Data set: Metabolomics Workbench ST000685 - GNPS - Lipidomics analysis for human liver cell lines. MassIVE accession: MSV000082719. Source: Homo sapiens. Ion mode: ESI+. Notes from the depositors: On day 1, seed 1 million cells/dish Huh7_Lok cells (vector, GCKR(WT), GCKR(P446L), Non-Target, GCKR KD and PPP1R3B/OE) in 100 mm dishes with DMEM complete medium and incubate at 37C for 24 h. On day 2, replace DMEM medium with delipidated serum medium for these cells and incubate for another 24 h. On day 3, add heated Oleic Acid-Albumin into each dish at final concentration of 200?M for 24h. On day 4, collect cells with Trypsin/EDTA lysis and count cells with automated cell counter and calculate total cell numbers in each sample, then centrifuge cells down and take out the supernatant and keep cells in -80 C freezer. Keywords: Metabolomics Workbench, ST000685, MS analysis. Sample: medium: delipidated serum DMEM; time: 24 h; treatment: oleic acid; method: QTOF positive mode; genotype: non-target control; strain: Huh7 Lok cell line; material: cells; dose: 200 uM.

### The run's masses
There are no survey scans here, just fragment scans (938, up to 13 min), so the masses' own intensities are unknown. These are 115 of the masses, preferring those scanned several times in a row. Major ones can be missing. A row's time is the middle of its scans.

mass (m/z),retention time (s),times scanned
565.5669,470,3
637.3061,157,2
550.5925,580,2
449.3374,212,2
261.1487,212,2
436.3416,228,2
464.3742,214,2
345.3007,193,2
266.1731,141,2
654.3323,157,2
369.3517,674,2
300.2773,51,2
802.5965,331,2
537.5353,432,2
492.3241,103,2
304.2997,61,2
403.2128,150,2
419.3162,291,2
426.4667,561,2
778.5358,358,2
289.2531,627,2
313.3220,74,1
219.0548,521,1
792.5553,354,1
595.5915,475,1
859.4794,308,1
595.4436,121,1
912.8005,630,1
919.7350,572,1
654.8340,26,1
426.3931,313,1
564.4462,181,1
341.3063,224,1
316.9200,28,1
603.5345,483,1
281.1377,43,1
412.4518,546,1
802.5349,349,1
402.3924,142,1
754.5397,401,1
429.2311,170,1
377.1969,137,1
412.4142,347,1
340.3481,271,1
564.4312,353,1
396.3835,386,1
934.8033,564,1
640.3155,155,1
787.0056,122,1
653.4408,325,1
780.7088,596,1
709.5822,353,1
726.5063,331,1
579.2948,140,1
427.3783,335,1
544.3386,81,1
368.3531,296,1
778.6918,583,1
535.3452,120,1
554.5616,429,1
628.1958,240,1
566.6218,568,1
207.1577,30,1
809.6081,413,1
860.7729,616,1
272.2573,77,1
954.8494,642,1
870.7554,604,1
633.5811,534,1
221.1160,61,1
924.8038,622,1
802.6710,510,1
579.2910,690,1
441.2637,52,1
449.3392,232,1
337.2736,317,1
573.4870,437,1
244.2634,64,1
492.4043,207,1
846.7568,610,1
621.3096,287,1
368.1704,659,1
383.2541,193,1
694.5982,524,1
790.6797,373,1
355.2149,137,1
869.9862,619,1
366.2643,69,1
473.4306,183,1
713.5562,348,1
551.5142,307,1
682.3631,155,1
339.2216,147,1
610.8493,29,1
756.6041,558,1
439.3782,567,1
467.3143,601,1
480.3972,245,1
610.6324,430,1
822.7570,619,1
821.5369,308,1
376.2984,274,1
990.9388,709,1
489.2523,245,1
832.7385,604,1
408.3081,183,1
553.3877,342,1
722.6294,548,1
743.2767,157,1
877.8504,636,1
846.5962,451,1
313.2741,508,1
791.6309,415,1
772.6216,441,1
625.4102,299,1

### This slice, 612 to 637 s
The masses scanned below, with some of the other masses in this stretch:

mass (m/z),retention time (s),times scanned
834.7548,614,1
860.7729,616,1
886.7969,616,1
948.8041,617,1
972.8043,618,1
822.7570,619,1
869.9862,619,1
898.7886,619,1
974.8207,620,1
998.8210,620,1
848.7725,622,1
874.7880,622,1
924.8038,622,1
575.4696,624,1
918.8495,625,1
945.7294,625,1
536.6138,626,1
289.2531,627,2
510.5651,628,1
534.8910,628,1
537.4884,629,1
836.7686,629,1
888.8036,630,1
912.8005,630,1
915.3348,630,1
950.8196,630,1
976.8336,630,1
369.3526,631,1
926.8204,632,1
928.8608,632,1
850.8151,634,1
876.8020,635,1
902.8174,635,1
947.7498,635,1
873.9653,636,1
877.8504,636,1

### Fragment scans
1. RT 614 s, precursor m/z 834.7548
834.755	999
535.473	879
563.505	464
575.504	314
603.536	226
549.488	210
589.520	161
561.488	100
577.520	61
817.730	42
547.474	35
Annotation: triacylglycerol; TG 49:2; C52H96O6; [M+NH4]+.
Assigned peaks:
  535.473 C34H63O4+
  547.474 C35H63O4+
  549.488 C35H65O4+
  561.488 C36H65O4+
  563.505 C36H67O4+
  575.504 C37H67O4+
  577.520 C37H69O4+
  589.520 C38H69O4+
  603.536 C39H71O4+
  817.730 C52H97O6+
  834.755 C52H100NO6+ (precursor)

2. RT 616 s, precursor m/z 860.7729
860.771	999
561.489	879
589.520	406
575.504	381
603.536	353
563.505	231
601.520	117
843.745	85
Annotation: Lipid: TG 51:3 (C54H98O6, [M+NH4]+).
Assigned peaks:
  561.489 C36H65O4+
  563.505 C36H67O4+
  575.504 C37H67O4+
  589.520 C38H69O4+
  601.520 C39H69O4+
  603.536 C39H71O4+
  843.745 C54H99O6+
  860.771 C54H102NO6+ (precursor)

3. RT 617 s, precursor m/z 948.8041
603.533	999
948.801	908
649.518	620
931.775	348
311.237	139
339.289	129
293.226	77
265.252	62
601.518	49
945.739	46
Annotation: Lipid: TG 58:8 (C61H102O6, [M+NH4]+).
Assigned peaks:
  265.252 C18H33O+
  293.226 C22H29+
  311.237 C22H31O+
  339.289 C21H39O3+
  601.518 C39H69O4+
  603.533 C39H71O4+
  649.518 C43H69O4+
  931.775 C61H103O6+
  948.801 C61H106NO6+ (precursor)

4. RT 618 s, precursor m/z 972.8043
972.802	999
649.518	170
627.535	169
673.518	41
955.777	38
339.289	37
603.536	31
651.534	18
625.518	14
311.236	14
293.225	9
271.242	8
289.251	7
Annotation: Composition C63H106NO6+; not identified further. Estimated probability 0.99.
Assigned peaks:
  271.242 C20H31+
  289.251 C20H33O+
  293.225 C22H29+
  311.236 C22H31O+
  339.289 C21H39O3+
  625.518 C41H69O4+
  649.518 C43H69O4+
  651.534 C43H71O4+
  673.518 C45H69O4+
  955.777 C63H103O6+
  972.802 C63H106NO6+ (precursor)

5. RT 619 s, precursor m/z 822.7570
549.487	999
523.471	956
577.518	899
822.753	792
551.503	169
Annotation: [M+NH4]+ of TG 48:1, C51H96O6 (rule-based lipid annotation).
Assigned peaks:
  523.471 C33H63O4+
  549.487 C35H65O4+
  551.503 C35H67O4+
  577.518 C37H69O4+
  822.753 C51H100NO6+ (precursor)

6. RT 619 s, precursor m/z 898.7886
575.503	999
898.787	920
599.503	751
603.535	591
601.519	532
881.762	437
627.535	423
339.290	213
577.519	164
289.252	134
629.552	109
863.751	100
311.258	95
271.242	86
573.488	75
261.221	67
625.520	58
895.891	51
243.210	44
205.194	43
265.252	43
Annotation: Level 3: TG 54:5 | C57H100O6 | [M+NH4]+.
Assigned peaks:
  205.194 C15H25+
  243.210 C18H27+
  261.221 C18H29O+
  265.252 C18H33O+
  271.242 C20H31+
  289.252 C20H33O+
  311.258 C19H35O3+
  339.290 C21H39O3+
  573.488 C37H65O4+
  575.503 C37H67O4+
  577.519 C37H69O4+
  599.503 C39H67O4+
  601.519 C39H69O4+
  603.535 C39H71O4+
  625.520 C41H69O4+
  627.535 C41H71O4+
  629.552 C41H73O4+
  863.751 C57H99O5+
  881.762 C57H101O6+
  898.787 C57H104NO6+ (precursor)

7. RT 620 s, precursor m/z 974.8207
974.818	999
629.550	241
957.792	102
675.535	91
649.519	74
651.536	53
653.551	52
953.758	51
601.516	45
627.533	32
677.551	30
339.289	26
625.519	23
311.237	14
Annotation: Composition C63H108NO6+; not identified further. Estimated probability 0.99. Class: Glycerolipids.
Assigned peaks:
  311.237 C22H31O+
  339.289 C21H39O3+
  601.516 C39H69O4+
  625.519 C41H69O4+
  627.533 C41H71O4+
  649.519 C43H69O4+
  651.536 C43H71O4+
  675.535 C45H71O4+
  677.551 C45H73O4+
  957.792 C63H105O6+
  974.818 C63H108NO6+ (precursor)

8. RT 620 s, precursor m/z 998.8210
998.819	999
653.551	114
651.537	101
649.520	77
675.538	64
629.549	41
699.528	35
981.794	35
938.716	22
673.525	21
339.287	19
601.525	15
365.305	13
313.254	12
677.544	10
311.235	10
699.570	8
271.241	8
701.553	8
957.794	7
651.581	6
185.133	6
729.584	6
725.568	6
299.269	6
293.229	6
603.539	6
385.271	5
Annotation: Level 4: C65H108NO6+.
Assigned peaks:
  271.241 C20H31+
  293.229 C15H33O5+
  311.235 C22H31O+
  339.287 C21H39O3+
  365.305 C23H41O3+
  385.271 C25H37O3+
  629.549 C41H73O4+
  651.581 C48H75+
  673.525 C41H71NO6+•
  675.538 C41H73NO6+•
  699.528 C47H71O4+
  699.570 C48H75O3+
  725.568 C46H77O6+
  729.584 C49H77O4+
  998.819 C65H108NO6+ (precursor)

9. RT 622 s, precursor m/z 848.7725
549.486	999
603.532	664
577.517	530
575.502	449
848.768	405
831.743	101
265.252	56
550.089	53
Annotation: [M+NH4]+ of TG 50:2, C53H98O6 (rule-based lipid annotation).
Assigned peaks:
  265.252 C18H33O+
  549.486 C35H65O4+
  575.502 C37H67O4+
  577.517 C37H69O4+
  603.532 C39H71O4+
  831.743 C53H99O6+
  848.768 C53H102NO6+ (precursor)

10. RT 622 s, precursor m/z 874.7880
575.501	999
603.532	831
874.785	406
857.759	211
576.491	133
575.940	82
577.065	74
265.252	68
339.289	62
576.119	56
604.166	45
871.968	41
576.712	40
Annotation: Level 3: TG 52:3 | C55H100O6 | [M+NH4]+.
Assigned peaks:
  265.252 C18H33O+
  339.289 C21H39O3+
  575.501 C37H67O4+
  603.532 C39H71O4+
  857.759 C55H101O6+
  874.785 C55H104NO6+ (precursor)

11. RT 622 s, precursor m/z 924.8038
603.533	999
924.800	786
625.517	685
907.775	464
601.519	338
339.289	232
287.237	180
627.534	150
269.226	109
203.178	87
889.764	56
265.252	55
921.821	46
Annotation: triacylglycerol; TG 56:6; C59H102O6; [M+NH4]+.
Assigned peaks:
  203.178 C15H23+
  265.252 C18H33O+
  269.226 C20H29+
  287.237 C20H31O+
  339.289 C21H39O3+
  601.519 C39H69O4+
  603.533 C39H71O4+
  625.517 C41H69O4+
  627.534 C41H71O4+
  889.764 C59H101O5+
  907.775 C59H103O6+
  924.800 C59H106NO6+ (precursor)

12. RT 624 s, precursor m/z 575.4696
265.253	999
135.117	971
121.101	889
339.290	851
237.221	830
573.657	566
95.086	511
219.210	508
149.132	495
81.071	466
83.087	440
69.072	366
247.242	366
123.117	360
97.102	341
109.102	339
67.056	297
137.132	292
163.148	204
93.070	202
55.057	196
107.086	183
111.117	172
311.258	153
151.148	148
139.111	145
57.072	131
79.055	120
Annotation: Low-mass fragments fit 163.148 C12H19+, 151.148 C11H19+, 149.132 C11H17+, 137.132 C10H17+, 135.117 C10H15+, 123.117 C9H15+, 121.101 C9H13+, 111.117 C8H15+, 109.102 C8H13+, 107.086 C8H11+, 97.102 C7H13+, 93.070 C7H9+. Formula candidates: C36H63O5+, score 0.34.

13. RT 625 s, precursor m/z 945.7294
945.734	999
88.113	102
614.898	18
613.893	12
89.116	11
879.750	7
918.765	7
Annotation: Comes out with scan 11, and the two masses fit one molecule, C59H102O6, as [M+NH4]+ there and [M+K]+ here. That would make the ion C59H102KO6+.

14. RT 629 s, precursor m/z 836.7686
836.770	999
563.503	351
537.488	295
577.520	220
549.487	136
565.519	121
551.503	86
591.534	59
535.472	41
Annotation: [M+NH4]+ of TG 49:1, C52H98O6 (rule-based lipid annotation).
Assigned peaks:
  535.472 C34H63O4+
  537.488 C34H65O4+
  549.487 C35H65O4+
  551.503 C35H67O4+
  563.503 C36H67O4+
  565.519 C36H69O4+
  577.520 C37H69O4+
  591.534 C38H71O4+
  836.770 C52H102NO6+ (precursor)

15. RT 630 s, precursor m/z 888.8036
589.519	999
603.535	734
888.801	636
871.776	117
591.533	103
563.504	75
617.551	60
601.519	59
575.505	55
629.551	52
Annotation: triacylglycerol; TG 53:3; C56H102O6; [M+NH4]+.
Assigned peaks:
  563.504 C36H67O4+
  575.505 C37H67O4+
  589.519 C38H69O4+
  591.533 C38H71O4+
  601.519 C39H69O4+
  603.535 C39H71O4+
  617.551 C40H73O4+
  629.551 C41H73O4+
  871.776 C56H103O6+
  888.801 C56H106NO6+ (precursor)

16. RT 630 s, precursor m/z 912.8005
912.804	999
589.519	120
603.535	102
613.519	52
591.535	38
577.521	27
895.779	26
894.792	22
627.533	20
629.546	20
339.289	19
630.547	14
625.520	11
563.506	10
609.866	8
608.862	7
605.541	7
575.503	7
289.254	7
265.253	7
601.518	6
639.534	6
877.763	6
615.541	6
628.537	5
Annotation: Composition C58H106NO6+; not identified further. Estimated probability 0.97.
Assigned peaks:
  265.253 C18H33O+
  339.289 C21H39O3+
  575.503 C37H67O4+
  589.519 C38H69O4+
  591.535 C38H71O4+
  601.518 C39H69O4+
  603.535 C39H71O4+
  613.519 C40H69O4+
  625.520 C41H69O4+
  627.533 C41H71O4+
  629.546 C41H73O4+
  630.547 C40H72NO4+
  639.534 C42H71O4+
  877.763 C58H101O5+
  894.792 C58H104NO5+
  912.804 C58H106NO6+ (precursor)

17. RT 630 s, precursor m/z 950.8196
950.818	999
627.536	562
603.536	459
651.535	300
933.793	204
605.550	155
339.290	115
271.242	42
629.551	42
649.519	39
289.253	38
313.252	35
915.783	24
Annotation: Composition C61H108NO6+; not identified further. Estimated probability 1.00.
Assigned peaks:
  271.242 C20H31+
  289.253 C20H33O+
  313.252 C22H33O+
  339.290 C21H39O3+
  627.536 C41H71O4+
  649.519 C43H69O4+
  651.535 C43H71O4+
  915.783 C61H103O5+
  933.793 C61H105O6+
  950.818 C61H108NO6+ (precursor)

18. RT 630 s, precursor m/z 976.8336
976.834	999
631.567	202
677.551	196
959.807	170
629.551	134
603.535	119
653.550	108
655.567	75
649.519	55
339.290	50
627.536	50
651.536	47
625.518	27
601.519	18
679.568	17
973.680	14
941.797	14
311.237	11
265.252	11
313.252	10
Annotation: Composition C63H110NO6+; not identified further. Estimated probability 0.99.
Assigned peaks:
  265.252 C18H33O+
  311.237 C22H31O+
  313.252 C22H33O+
  339.290 C21H39O3+
  625.518 C41H69O4+
  649.519 C43H69O4+
  651.536 C43H71O4+
  653.550 C43H73O4+
  677.551 C45H73O4+
  679.568 C45H75O4+
  941.797 C63H105O5+
  959.807 C63H107O6+
  976.834 C63H110NO6+ (precursor)

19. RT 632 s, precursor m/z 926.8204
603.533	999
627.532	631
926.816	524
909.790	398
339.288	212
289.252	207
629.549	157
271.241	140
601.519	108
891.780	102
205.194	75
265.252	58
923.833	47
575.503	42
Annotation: Lipid: TG 56:5 (C59H104O6, [M+NH4]+).
Assigned peaks:
  205.194 C15H25+
  265.252 C18H33O+
  271.241 C20H31+
  289.252 C20H33O+
  339.288 C21H39O3+
  575.503 C37H67O4+
  601.519 C39H69O4+
  603.533 C39H71O4+
  627.532 C41H71O4+
  629.549 C41H73O4+
  891.780 C59H103O5+
  909.790 C59H105O6+
  926.816 C59H108NO6+ (precursor)

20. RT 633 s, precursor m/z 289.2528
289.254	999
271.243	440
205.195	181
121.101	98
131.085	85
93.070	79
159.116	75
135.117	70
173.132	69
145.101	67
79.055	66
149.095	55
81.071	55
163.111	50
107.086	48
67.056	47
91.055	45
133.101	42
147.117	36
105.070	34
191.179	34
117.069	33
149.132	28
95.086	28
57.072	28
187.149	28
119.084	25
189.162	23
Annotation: Composition C20H33O+; not identified further. Estimated probability 1.00.
Assigned peaks:
  79.055 C6H7+
  81.071 C6H9+
  93.070 C7H9+
  95.086 C7H11+
  105.070 C8H9+
  107.086 C8H11+
  117.069 C9H9+
  119.084 C9H11+
  121.101 C9H13+
  131.085 C10H11+
  133.101 C10H13+
  135.117 C10H15+
  145.101 C11H13+
  147.117 C11H15+
  149.095 C10H13O+
  149.132 C11H17+
  159.116 C12H15+
  163.111 C11H15O+
  173.132 C13H17+
  187.149 C14H19+
  189.162 C14H21+
  191.179 C14H23+
  205.195 C15H25+
  289.254 C20H33O+ (precursor)

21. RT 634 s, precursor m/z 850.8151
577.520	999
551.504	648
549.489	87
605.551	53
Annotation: Tentative composition C54H108NO5+.

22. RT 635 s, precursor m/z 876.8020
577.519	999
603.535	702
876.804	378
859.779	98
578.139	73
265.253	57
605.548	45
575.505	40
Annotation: triacylglycerol; TG 52:2; C55H102O6; [M+NH4]+.
Assigned peaks:
  265.253 C18H33O+
  575.505 C37H67O4+
  577.519 C37H69O4+
  603.535 C39H71O4+
  605.548 C39H73O4+
  876.804 C55H106NO6+ (precursor)

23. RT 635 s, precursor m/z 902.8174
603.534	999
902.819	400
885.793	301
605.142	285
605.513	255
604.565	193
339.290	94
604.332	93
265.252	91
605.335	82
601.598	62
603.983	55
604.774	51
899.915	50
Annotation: triacylglycerol; TG 54:3; C57H104O6; [M+NH4]+.
Assigned peaks:
  265.252 C18H33O+
  339.290 C21H39O3+
  603.534 C39H71O4+
  604.565 C39H74NO3+
  605.513 C38H69O5+
  885.793 C57H105O6+
  902.819 C57H108NO6+ (precursor)

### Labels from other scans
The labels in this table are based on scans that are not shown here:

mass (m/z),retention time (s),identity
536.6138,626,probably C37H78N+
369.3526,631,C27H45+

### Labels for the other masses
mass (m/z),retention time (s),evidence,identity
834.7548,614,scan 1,"TG 49:2, C52H96O6 [M+NH4]+"
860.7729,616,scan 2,"TG 51:3, C54H98O6 [M+NH4]+"
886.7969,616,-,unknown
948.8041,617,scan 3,"TG 58:8, C61H102O6 [M+NH4]+"
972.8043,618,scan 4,C63H106NO6+
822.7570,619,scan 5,"TG 48:1, C51H96O6 [M+NH4]+"
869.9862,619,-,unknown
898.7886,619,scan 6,"TG 54:5, C57H100O6 [M+NH4]+"
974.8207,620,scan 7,C63H108NO6+
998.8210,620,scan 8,C65H108NO6+
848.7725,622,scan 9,"TG 50:2, C53H98O6 [M+NH4]+"
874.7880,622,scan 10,"TG 52:3, C55H100O6 [M+NH4]+"
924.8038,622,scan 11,"TG 56:6, C59H102O6 [M+NH4]+"
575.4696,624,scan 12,unknown
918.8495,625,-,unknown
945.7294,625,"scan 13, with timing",probably [M+K]+ of the molecule that gives 924.8038 (TG 56:6)
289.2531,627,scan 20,C20H33O+
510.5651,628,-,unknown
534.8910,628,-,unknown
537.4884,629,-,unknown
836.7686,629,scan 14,"TG 49:1, C52H98O6 [M+NH4]+"
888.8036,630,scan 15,"TG 53:3, C56H102O6 [M+NH4]+"
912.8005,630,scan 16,C58H106NO6+
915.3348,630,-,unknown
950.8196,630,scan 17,C61H108NO6+
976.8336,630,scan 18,C63H110NO6+
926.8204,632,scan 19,"TG 56:5, C59H104O6 [M+NH4]+"
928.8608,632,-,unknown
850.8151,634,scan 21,tentatively C54H108NO5+
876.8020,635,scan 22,"TG 52:2, C55H102O6 [M+NH4]+"
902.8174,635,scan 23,"TG 54:3, C57H104O6 [M+NH4]+"
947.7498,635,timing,probably [M+K]+ of the molecule that gives 926.8204 (TG 56:5)
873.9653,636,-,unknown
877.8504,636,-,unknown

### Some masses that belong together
- At 622 s, 2 masses probably come from one molecule, TG 56:6 (C59H102O6): 924.8038 [M+NH4]+ and 945.7294 [M+K]+.
- At 632 s, 2 masses probably come from one molecule, TG 56:5 (C59H104O6): 926.8204 [M+NH4]+ and 947.7498 [M+K]+.